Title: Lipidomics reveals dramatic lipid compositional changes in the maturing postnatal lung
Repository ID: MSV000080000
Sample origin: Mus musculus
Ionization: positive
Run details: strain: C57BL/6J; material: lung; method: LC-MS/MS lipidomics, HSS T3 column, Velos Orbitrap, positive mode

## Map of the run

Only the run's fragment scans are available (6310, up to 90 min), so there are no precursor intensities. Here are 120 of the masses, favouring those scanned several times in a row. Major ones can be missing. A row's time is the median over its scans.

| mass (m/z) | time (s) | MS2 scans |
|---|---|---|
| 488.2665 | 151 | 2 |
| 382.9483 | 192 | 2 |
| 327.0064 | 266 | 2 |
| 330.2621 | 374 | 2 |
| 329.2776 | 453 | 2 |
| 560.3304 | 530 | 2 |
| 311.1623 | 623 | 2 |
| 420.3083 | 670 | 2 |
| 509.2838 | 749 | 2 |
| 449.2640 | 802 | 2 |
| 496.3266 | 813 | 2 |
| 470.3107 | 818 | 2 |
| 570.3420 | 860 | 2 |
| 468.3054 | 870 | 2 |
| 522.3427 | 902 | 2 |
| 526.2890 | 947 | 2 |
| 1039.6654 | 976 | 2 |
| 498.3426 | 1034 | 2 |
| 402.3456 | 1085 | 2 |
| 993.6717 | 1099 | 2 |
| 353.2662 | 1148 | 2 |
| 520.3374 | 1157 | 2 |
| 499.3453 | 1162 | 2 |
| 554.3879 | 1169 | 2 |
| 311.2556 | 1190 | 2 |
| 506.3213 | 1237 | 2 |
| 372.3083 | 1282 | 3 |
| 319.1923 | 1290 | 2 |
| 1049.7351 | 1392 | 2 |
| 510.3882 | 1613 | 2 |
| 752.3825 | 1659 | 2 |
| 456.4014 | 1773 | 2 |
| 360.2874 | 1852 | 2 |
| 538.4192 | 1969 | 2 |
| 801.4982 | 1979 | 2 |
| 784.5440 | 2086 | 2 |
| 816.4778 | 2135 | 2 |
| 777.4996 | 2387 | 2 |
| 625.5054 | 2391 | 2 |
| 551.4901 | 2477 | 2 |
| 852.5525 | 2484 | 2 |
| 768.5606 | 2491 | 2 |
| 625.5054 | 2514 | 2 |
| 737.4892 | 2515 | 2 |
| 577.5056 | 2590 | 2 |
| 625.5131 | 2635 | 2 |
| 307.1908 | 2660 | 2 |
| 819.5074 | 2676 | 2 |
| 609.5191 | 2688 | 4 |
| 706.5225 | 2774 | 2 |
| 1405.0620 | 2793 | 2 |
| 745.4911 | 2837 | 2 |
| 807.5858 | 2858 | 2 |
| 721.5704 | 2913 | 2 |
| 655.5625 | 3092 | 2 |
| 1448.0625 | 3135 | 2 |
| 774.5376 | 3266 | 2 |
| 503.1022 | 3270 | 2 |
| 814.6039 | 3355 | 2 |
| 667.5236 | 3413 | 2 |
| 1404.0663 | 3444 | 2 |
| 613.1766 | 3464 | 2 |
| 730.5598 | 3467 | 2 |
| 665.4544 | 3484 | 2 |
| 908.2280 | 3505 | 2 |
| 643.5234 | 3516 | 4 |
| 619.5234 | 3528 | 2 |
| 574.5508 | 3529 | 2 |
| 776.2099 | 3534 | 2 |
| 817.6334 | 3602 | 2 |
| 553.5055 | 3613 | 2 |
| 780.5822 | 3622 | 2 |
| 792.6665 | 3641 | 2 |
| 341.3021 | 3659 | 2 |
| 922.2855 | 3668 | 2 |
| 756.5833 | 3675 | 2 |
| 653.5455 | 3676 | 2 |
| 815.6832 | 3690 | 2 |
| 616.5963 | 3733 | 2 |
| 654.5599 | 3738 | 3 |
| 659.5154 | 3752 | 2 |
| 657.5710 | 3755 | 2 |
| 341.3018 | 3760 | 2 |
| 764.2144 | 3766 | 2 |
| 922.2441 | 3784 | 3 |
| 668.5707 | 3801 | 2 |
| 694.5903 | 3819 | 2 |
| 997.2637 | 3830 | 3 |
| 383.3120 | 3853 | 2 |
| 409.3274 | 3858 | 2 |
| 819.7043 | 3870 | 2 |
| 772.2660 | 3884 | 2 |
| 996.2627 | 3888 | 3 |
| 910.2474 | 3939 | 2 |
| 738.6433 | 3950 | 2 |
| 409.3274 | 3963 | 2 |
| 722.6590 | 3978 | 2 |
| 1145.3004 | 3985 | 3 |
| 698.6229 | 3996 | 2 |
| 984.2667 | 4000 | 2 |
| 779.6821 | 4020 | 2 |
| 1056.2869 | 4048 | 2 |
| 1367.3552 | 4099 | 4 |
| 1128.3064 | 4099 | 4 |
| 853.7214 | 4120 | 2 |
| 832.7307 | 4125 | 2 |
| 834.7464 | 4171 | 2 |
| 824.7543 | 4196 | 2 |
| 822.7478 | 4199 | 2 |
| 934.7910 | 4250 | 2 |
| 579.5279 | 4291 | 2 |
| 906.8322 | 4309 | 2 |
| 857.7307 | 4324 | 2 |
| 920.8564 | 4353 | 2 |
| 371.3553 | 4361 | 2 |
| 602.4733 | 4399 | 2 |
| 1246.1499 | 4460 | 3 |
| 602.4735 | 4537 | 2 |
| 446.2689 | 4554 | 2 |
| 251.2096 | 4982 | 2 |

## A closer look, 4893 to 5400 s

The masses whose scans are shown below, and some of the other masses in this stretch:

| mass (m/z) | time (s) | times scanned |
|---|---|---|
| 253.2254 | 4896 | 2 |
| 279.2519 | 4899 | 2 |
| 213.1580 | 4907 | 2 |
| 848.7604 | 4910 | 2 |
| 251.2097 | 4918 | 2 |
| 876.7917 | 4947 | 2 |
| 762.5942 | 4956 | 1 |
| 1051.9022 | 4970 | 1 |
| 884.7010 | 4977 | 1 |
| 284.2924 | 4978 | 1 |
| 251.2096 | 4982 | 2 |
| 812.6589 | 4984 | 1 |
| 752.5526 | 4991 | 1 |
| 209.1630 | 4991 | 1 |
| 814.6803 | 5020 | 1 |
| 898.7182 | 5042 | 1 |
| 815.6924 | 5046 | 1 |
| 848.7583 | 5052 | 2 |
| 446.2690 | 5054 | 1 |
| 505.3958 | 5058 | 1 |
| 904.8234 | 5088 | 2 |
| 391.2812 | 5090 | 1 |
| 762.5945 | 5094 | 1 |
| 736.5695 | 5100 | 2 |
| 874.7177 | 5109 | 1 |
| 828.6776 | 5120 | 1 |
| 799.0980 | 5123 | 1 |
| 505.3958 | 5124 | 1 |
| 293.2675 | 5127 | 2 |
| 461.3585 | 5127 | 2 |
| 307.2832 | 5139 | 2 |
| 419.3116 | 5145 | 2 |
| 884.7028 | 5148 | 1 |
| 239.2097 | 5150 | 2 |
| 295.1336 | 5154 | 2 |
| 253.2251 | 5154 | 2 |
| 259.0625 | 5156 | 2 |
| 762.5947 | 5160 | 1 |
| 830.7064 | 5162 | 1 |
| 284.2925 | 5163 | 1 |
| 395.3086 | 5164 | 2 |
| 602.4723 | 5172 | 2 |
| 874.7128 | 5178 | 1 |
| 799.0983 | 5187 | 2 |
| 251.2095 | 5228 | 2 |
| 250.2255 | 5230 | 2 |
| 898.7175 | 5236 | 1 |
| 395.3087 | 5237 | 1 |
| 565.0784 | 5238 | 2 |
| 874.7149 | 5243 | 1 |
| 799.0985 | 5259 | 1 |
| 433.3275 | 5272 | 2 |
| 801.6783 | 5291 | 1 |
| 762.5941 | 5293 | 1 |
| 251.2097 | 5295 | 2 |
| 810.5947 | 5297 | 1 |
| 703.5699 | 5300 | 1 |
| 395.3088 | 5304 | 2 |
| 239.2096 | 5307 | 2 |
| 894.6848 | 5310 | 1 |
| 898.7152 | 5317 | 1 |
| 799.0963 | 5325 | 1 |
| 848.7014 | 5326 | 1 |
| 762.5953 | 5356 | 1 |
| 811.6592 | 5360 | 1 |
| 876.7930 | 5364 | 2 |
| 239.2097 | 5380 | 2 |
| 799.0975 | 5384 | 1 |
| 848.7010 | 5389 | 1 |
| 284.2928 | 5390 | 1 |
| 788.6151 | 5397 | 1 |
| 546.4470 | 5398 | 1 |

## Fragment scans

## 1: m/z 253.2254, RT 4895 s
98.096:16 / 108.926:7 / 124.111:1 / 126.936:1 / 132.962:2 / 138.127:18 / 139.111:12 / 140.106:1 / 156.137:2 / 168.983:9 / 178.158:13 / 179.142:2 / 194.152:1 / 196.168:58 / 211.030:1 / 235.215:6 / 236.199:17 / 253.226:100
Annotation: Composition C15H29N2O+; not identified further. Estimated probability 0.99.
Peak formulas, by exact mass: 98.096 C6H12N+; 138.127 C9H16N+; 139.111 C9H15O+; 156.137 C9H18NO+ loss of C6H11N; 178.158 C12H20N+ loss of C3H9NO; 196.168 C12H22NO+ loss of C3H7N; 235.215 C15H27N2+ loss of H2O; 236.199 C15H26NO+ loss of NH3; 253.226 C15H29N2O+ (precursor)

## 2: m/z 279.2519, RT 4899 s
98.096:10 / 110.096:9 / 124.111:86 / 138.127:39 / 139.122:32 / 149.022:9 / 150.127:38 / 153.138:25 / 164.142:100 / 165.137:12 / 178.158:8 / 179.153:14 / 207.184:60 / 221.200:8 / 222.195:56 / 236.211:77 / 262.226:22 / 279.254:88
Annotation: Ion C16H31N4+, likely [M+H]+ of C16H30N4; structure open. Estimated probability 0.74.
Peak formulas, by exact mass: 98.096 C6H12N+; 110.096 C7H12N+; 124.111 C8H14N+; 138.127 C9H16N+; 139.122 C8H15N2+; 150.127 C10H16N+; 153.138 C9H17N2+; 164.142 C11H18N+; 165.137 C10H17N2+; 178.158 C12H20N+; 179.153 C11H19N2+; 207.184 C13H23N2+ loss of C3H8N2; 221.200 C14H25N2+ loss of C2H6N2; 222.195 C13H24N3+ loss of C3H7N; 236.211 C14H26N3+ loss of C2H5N; 262.226 C16H28N3+ loss of NH3; 279.254 C16H31N4+ (precursor)

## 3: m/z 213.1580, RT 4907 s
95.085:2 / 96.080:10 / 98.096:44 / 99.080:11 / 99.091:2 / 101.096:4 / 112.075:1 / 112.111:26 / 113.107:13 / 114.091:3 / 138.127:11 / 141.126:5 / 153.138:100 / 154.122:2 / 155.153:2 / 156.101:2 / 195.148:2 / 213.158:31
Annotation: Composition C11H21N2O2+; not identified further. Estimated probability 0.99.
Peak formulas, by exact mass: 96.080 C6H10N+; 98.096 C6H12N+; 99.080 C6H11O+; 112.111 C7H14N+; 113.107 C6H13N2+; 138.127 C9H16N+ loss of C2H5NO2; 141.126 C9H17O+ loss of C2H4N2O; 153.138 C9H17N2+ loss of C2H4O2; 213.158 C11H21N2O2+ (precursor)

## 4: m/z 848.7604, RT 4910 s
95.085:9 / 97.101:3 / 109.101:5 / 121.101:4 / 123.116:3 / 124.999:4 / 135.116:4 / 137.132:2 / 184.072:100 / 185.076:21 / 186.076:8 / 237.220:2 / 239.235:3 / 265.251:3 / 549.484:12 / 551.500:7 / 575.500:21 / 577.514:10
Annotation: Level 3: TG 50:2 | C53H98O6 | [M+NH4]+.
Peak formulas, by exact mass: 95.085 C7H11+; 109.101 C8H13+; 121.101 C9H13+; 135.116 C10H15+; 549.484 C35H65O4+; 551.500 C35H67O4+; 575.500 C37H67O4+; 577.514 C37H69O4+

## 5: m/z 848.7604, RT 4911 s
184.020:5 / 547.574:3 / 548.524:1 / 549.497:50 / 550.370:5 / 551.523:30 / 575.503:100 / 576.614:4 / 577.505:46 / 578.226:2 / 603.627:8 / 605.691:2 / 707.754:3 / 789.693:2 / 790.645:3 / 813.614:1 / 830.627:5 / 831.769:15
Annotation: Tentative composition C53H102NO6+.

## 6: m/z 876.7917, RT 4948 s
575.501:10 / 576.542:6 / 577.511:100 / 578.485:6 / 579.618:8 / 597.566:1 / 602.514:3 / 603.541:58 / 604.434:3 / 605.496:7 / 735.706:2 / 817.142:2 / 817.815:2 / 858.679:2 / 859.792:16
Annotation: Tentative composition C55H106NO6+.

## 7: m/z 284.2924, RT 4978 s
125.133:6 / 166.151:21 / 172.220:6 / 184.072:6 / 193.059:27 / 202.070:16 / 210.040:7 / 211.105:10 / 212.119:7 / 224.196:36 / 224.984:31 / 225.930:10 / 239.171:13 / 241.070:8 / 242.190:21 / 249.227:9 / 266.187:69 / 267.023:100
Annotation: Tentative composition C18H38NO+. Much of the strong signal is not assigned to this ion.

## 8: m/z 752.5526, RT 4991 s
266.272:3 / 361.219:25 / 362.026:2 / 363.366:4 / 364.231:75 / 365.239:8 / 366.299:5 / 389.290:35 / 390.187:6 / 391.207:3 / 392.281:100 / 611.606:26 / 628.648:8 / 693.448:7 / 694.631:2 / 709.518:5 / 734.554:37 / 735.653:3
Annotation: Tentative composition C43H79NO7P+.

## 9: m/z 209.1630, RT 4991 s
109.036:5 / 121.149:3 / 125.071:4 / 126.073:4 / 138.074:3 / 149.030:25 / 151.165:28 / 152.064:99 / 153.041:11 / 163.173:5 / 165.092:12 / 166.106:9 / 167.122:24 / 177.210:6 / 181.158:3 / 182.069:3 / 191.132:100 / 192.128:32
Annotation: Composition C12H21N2O+; not identified further. This scan alone may not settle the call. Much of the strong signal is not assigned to this ion.

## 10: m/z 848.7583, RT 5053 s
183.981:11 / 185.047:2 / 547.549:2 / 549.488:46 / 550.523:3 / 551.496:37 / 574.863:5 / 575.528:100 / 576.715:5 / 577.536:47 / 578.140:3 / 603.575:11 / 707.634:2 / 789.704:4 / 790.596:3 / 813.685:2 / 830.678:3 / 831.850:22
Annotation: Tentative composition C53H102NO6+. This scan alone may not settle the call.

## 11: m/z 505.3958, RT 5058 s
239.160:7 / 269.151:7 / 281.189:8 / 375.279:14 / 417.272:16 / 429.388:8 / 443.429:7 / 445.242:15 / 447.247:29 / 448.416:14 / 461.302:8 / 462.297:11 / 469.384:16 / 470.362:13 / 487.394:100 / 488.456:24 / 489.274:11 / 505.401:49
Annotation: Tentative composition C30H53N2O4+. Much of the strong signal is not assigned to this ion.

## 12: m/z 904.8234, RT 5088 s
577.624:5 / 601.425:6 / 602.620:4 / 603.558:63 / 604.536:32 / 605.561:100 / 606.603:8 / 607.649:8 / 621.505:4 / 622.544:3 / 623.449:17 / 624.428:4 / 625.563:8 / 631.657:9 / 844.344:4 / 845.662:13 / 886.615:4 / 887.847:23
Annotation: Tentative composition C57H110NO6+.

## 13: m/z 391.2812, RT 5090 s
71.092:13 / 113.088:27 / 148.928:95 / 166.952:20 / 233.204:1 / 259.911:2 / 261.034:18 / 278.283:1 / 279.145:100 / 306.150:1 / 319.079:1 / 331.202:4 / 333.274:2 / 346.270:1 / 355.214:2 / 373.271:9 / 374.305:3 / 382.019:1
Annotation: Tentative composition C24H39O4+. Much of the strong signal is not assigned to this ion.

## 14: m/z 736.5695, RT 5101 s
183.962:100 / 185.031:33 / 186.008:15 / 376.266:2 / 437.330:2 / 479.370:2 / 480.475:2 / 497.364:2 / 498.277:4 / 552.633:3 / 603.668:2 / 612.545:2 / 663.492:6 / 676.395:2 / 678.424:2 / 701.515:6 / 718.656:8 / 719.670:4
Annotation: Ranked ion formulas (unconfirmed): C40H84NO6P2+ 0.19.

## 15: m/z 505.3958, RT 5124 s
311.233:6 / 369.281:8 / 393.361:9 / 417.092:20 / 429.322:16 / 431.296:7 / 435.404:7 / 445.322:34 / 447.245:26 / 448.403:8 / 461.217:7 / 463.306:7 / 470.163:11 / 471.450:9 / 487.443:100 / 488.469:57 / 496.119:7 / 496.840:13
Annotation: Composition C30H53N2O4+; not identified further. This scan alone may not settle the call. Much of the strong signal is not assigned to this ion.

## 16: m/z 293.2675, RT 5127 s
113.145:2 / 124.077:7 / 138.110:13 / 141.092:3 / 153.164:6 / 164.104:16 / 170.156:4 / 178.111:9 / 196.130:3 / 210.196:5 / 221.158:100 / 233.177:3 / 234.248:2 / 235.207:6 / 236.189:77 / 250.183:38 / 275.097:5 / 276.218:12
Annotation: Composition C17H33N4+; not identified further. This scan alone may not settle the call. Much of the strong signal is not assigned to this ion.

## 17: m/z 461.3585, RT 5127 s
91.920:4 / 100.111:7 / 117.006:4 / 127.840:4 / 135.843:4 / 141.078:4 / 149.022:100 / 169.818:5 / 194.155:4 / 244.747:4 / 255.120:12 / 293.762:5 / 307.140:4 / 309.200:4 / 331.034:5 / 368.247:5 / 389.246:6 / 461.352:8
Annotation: Ion C29H49O4+, likely [M+H]+ of C29H48O4; structure open. Estimated probability 0.76.
Peak formulas, by exact mass: 149.022 C8H5O3+
Ranked candidates for C29H48O4 [M+H]+: 1-O-decyl 2-O-undecyl benzene-1,2-dicarboxylate, CCCCCCCCCCCOC(=O)c1ccccc1C(=O)OCCCCCCCCCC, p=20%; 2-henicosoxycarbonylbenzoic acid, CCCCCCCCCCCCCCCCCCCCCOC(=O)c1ccccc1C(=O)O, p=7%; something else, p=73%

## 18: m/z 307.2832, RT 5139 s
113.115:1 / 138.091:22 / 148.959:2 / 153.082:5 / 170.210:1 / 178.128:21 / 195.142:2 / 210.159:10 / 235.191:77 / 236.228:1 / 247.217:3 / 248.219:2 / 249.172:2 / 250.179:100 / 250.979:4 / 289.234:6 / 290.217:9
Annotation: Composition C18H35N4+; not identified further. This scan alone may not settle the call. Much of the strong signal is not assigned to this ion.

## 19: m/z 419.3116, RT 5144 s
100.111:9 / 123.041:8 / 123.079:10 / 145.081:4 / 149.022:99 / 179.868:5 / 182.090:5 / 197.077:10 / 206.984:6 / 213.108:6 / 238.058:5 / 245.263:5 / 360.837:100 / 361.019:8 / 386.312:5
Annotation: Tentative composition C26H43O4+. Estimated probability 0.63.
Peak formulas, by exact mass: 123.079 C8H11O+; 149.022 C8H5O3+

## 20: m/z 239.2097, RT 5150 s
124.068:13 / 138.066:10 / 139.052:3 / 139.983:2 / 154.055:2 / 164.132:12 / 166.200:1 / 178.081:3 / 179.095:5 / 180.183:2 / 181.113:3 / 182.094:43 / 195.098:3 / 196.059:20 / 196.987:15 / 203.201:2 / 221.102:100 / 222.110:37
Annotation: Composition C14H27N2O+; not identified further. This scan alone may not settle the call. Much of the strong signal is not assigned to this ion.

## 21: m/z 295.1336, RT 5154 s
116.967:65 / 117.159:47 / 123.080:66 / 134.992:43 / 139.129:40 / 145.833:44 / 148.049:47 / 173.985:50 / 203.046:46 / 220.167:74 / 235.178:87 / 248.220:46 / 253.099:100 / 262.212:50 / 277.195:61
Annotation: Likely siloxane background ion. This scan alone may not settle the call. Estimated probability 0.93.

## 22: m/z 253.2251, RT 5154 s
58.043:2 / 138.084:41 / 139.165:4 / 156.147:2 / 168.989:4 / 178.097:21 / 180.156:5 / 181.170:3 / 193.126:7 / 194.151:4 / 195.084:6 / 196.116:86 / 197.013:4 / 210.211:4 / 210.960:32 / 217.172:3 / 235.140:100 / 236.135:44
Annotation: Composition C15H29N2O+; not identified further. This scan alone may not settle the call. Much of the strong signal is not assigned to this ion.

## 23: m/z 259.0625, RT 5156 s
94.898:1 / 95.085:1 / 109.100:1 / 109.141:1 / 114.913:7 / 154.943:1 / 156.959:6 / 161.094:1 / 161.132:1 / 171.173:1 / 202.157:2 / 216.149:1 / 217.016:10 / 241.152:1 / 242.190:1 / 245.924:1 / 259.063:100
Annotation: Neutral losses: C3H6 to 217.016. Low-mass fragments fit 95.085 C7H11+.

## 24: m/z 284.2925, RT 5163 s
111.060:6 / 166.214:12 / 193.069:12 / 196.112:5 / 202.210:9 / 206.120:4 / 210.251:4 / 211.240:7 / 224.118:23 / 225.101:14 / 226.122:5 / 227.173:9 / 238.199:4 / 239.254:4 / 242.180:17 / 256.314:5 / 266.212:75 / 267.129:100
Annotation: Tentative composition C18H38NO+. Much of the strong signal is not assigned to this ion.

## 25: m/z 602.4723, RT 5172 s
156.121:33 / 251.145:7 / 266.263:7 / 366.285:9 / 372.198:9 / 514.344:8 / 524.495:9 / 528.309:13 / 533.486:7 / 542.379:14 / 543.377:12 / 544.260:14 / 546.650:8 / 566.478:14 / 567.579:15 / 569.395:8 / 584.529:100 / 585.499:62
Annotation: Tentative composition C37H64NO5+. This scan alone may not settle the call. Much of the strong signal is not assigned to this ion.

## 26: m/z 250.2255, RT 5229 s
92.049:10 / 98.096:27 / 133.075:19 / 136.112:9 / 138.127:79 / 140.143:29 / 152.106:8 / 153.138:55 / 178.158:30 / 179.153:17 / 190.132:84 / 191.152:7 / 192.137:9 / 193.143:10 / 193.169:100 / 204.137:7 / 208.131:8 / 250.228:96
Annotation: Low-mass fragments fit 153.138 C9H17N2+, 140.143 C9H18N+, 138.127 C9H16N+, 136.112 C9H14N+, 98.096 C6H12N+, 92.049 C6H6N+.

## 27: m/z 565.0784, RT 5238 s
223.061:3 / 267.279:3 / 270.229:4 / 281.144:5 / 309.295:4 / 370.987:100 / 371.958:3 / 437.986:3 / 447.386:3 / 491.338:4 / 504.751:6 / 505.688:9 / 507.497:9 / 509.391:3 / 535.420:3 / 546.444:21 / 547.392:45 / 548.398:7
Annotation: Tentative composition C16H27N2O16P2+. Estimated probability 0.66.

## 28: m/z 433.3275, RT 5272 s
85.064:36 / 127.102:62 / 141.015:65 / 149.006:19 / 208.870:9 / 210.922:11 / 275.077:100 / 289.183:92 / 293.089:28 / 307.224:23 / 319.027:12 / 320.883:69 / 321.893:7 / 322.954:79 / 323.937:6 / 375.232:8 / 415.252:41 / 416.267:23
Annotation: Tentative composition C27H45O4+. Much of the strong signal is not assigned to this ion.

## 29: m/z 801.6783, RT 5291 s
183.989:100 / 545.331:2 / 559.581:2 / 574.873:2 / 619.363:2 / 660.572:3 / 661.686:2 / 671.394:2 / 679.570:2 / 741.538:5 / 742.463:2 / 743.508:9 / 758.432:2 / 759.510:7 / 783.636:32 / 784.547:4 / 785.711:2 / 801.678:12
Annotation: Tentative composition C46H94N2O6P+. This scan alone may not settle the call.

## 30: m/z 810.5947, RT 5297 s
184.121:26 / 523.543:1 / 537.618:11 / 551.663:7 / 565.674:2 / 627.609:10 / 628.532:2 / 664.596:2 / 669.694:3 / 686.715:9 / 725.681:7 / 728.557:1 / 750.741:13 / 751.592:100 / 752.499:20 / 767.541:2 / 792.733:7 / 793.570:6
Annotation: Tentative composition C46H85NO8P+.

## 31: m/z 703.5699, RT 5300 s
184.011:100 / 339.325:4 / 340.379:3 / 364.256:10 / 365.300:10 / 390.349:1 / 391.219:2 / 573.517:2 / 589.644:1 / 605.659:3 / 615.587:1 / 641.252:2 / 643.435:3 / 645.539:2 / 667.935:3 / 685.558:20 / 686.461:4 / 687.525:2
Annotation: Ranked ion formulas (unconfirmed): C39H80N2O6P+ 0.85. Top candidate: [M+H]+ of C39H79N2O6P.

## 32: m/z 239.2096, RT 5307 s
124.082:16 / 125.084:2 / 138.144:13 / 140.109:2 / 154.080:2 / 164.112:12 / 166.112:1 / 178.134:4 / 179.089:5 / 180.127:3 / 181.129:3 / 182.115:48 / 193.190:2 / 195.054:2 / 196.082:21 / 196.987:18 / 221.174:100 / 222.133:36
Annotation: Composition C14H27N2O+; not identified further. This scan alone may not settle the call. Much of the strong signal is not assigned to this ion.

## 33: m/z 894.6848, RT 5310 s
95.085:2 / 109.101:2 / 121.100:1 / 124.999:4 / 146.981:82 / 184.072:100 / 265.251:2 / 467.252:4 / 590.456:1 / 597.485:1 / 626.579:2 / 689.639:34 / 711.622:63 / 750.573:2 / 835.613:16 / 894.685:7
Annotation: A weak lead: PC 44:4, C52H96NO8P, [M+H]+. This scan alone may not settle the call. Estimated probability 0.65.
Peak formulas, by exact mass: 184.072 C5H15NO4P+; 689.639 C45H85O4+; 711.622 C47H83O4+; 835.613 C49H88O8P+ loss of C3H9N; 894.685 C52H97NO8P+ (precursor)

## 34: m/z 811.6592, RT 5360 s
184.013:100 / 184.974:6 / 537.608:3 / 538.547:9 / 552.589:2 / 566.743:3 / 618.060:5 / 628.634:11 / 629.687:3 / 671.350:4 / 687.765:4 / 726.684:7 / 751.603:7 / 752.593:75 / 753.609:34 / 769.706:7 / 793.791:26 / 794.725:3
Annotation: Tentative composition C45H93N2NaO6P+. Estimated probability 0.55.
Peak formulas, by exact mass: 751.603 C42H85N2NaO5P+ loss of C3H8O; 752.593 C42H84NNaO6P+ loss of C3H9N; 753.609 C43H87NaO6P+ loss of C2H6N2

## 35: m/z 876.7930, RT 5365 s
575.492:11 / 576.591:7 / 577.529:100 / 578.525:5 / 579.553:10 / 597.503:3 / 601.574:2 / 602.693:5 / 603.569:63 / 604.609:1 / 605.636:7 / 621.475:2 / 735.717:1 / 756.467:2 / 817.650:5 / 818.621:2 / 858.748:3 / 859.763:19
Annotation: Composition C55H106NO6+; not identified further. This scan alone may not settle the call.

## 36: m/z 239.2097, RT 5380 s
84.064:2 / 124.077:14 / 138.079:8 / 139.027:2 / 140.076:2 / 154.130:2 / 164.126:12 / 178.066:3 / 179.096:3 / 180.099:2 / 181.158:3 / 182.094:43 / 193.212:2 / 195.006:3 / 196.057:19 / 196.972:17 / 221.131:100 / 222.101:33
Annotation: Composition C14H27N2O+; not identified further. This scan alone may not settle the call. Much of the strong signal is not assigned to this ion.

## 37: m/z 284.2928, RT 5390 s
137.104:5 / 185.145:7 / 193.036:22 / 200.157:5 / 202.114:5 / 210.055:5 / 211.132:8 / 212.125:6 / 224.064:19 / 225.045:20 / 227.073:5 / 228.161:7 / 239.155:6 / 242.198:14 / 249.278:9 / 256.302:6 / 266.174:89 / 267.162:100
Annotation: Tentative composition C18H38NO+. Much of the strong signal is not assigned to this ion.

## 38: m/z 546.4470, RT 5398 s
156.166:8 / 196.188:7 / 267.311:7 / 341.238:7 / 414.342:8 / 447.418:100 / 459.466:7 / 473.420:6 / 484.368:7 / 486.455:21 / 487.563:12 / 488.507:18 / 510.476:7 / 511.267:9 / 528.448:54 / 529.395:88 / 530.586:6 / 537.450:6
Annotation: Tentative composition C34H60NO4+.

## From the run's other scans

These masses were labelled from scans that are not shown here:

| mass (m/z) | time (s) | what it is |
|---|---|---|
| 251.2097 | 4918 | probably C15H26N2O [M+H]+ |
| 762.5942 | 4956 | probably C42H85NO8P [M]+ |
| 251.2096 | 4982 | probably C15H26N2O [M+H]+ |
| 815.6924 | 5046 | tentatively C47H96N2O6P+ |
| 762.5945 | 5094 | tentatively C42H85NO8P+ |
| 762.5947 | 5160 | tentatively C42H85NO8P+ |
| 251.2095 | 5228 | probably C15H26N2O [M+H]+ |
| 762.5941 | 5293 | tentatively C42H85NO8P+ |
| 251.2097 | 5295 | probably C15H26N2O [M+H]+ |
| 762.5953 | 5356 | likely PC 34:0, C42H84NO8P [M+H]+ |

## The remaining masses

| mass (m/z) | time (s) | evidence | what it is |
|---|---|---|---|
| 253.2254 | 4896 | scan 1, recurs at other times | C15H29N2O+ (perhaps background, or a peak's tail) |
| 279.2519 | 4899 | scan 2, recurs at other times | probably C16H30N4 [M+H]+ (perhaps background, or a peak's tail) |
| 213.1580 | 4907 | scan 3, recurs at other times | C11H21N2O2+ (perhaps background, or a peak's tail) |
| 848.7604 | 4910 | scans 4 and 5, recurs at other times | TG 50:2, C53H98O6 [M+NH4]+ (perhaps background, or a peak's tail) |
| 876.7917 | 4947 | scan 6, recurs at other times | tentatively C55H106NO6+ (perhaps background, or a peak's tail) |
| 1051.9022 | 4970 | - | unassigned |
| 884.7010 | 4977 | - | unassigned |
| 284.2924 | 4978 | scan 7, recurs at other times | tentatively C18H38NO+ (the spectrum may be mixed) (perhaps background, or a peak's tail) |
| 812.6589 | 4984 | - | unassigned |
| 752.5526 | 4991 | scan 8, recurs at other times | tentatively C43H79NO7P+ (perhaps background, or a peak's tail) |
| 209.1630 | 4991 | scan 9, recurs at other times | probably C12H21N2O+ (the spectrum may be mixed) (perhaps background, or a peak's tail) |
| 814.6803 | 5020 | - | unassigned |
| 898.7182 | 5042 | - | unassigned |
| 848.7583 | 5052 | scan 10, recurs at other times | tentatively C53H102NO6+ (perhaps background, or a peak's tail) |
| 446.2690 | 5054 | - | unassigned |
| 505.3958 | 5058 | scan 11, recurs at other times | tentatively C30H53N2O4+ (the spectrum may be mixed) (perhaps background, or a peak's tail) |
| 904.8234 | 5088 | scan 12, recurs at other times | tentatively C57H110NO6+ (perhaps background, or a peak's tail) |
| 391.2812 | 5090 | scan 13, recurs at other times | tentatively C24H39O4+ (the spectrum may be mixed) (perhaps background, or a peak's tail) |
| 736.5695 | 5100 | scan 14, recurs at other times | unassigned (perhaps background, or a peak's tail) |
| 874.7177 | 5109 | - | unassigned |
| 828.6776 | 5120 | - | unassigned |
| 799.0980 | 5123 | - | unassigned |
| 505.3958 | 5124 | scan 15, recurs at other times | probably C30H53N2O4+ (the spectrum may be mixed) (perhaps background, or a peak's tail) |
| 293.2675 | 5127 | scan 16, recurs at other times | probably C17H33N4+ (the spectrum may be mixed) (perhaps background, or a peak's tail) |
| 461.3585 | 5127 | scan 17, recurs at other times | probably C29H48O4 [M+H]+ (perhaps background, or a peak's tail) |
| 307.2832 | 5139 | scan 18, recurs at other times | probably C18H35N4+ (the spectrum may be mixed) (perhaps background, or a peak's tail) |
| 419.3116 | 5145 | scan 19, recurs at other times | tentatively C26H43O4+ (perhaps background, or a peak's tail) |
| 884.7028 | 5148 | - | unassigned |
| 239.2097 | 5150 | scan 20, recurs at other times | probably C14H27N2O+ (the spectrum may be mixed) (perhaps background, or a peak's tail) |
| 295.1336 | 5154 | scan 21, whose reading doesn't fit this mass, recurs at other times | unassigned (perhaps background, or a peak's tail) |
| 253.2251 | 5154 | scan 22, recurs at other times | probably C15H29N2O+ (the spectrum may be mixed) (perhaps background, or a peak's tail) |
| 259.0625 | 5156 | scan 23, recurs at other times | unassigned (perhaps background, or a peak's tail) |
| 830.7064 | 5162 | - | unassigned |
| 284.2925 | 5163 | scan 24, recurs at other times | tentatively C18H38NO+ (the spectrum may be mixed) (perhaps background, or a peak's tail) |
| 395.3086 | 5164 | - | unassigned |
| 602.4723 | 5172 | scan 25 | tentatively C37H64NO5+ (the spectrum may be mixed) |
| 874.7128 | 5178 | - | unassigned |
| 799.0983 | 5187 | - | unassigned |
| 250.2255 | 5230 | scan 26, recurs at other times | unassigned (perhaps background, or a peak's tail) |
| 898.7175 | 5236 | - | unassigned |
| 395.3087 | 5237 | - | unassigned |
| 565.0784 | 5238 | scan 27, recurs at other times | tentatively C16H27N2O16P2+ (perhaps background, or a peak's tail) |
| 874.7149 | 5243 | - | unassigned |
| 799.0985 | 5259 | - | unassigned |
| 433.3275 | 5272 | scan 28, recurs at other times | tentatively C27H45O4+ (the spectrum may be mixed) (perhaps background, or a peak's tail) |
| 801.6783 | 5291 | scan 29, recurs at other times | tentatively C46H94N2O6P+ (perhaps background, or a peak's tail) |
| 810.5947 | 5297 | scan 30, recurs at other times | tentatively C46H85NO8P+ (perhaps background, or a peak's tail) |
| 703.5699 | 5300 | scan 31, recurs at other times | unassigned (perhaps background, or a peak's tail) |
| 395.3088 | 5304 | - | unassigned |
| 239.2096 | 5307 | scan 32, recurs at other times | probably C14H27N2O+ (the spectrum may be mixed) (perhaps background, or a peak's tail) |
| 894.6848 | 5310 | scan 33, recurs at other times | tentatively PC 44:4, C52H96NO8P [M+H]+ (perhaps background, or a peak's tail) |
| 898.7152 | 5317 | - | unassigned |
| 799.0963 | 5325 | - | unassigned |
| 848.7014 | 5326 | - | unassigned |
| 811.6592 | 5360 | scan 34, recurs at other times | tentatively C45H93N2NaO6P+ (perhaps background, or a peak's tail) |
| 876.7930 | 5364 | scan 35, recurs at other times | probably C55H106NO6+ (perhaps background, or a peak's tail) |
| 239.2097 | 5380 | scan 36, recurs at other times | probably C14H27N2O+ (the spectrum may be mixed) (perhaps background, or a peak's tail) |
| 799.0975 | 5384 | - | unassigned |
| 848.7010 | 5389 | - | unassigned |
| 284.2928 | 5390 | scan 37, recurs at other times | tentatively C18H38NO+ (the spectrum may be mixed) (perhaps background, or a peak's tail) |
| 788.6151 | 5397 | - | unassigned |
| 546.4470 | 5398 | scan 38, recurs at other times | tentatively C34H60NO4+ (perhaps background, or a peak's tail) |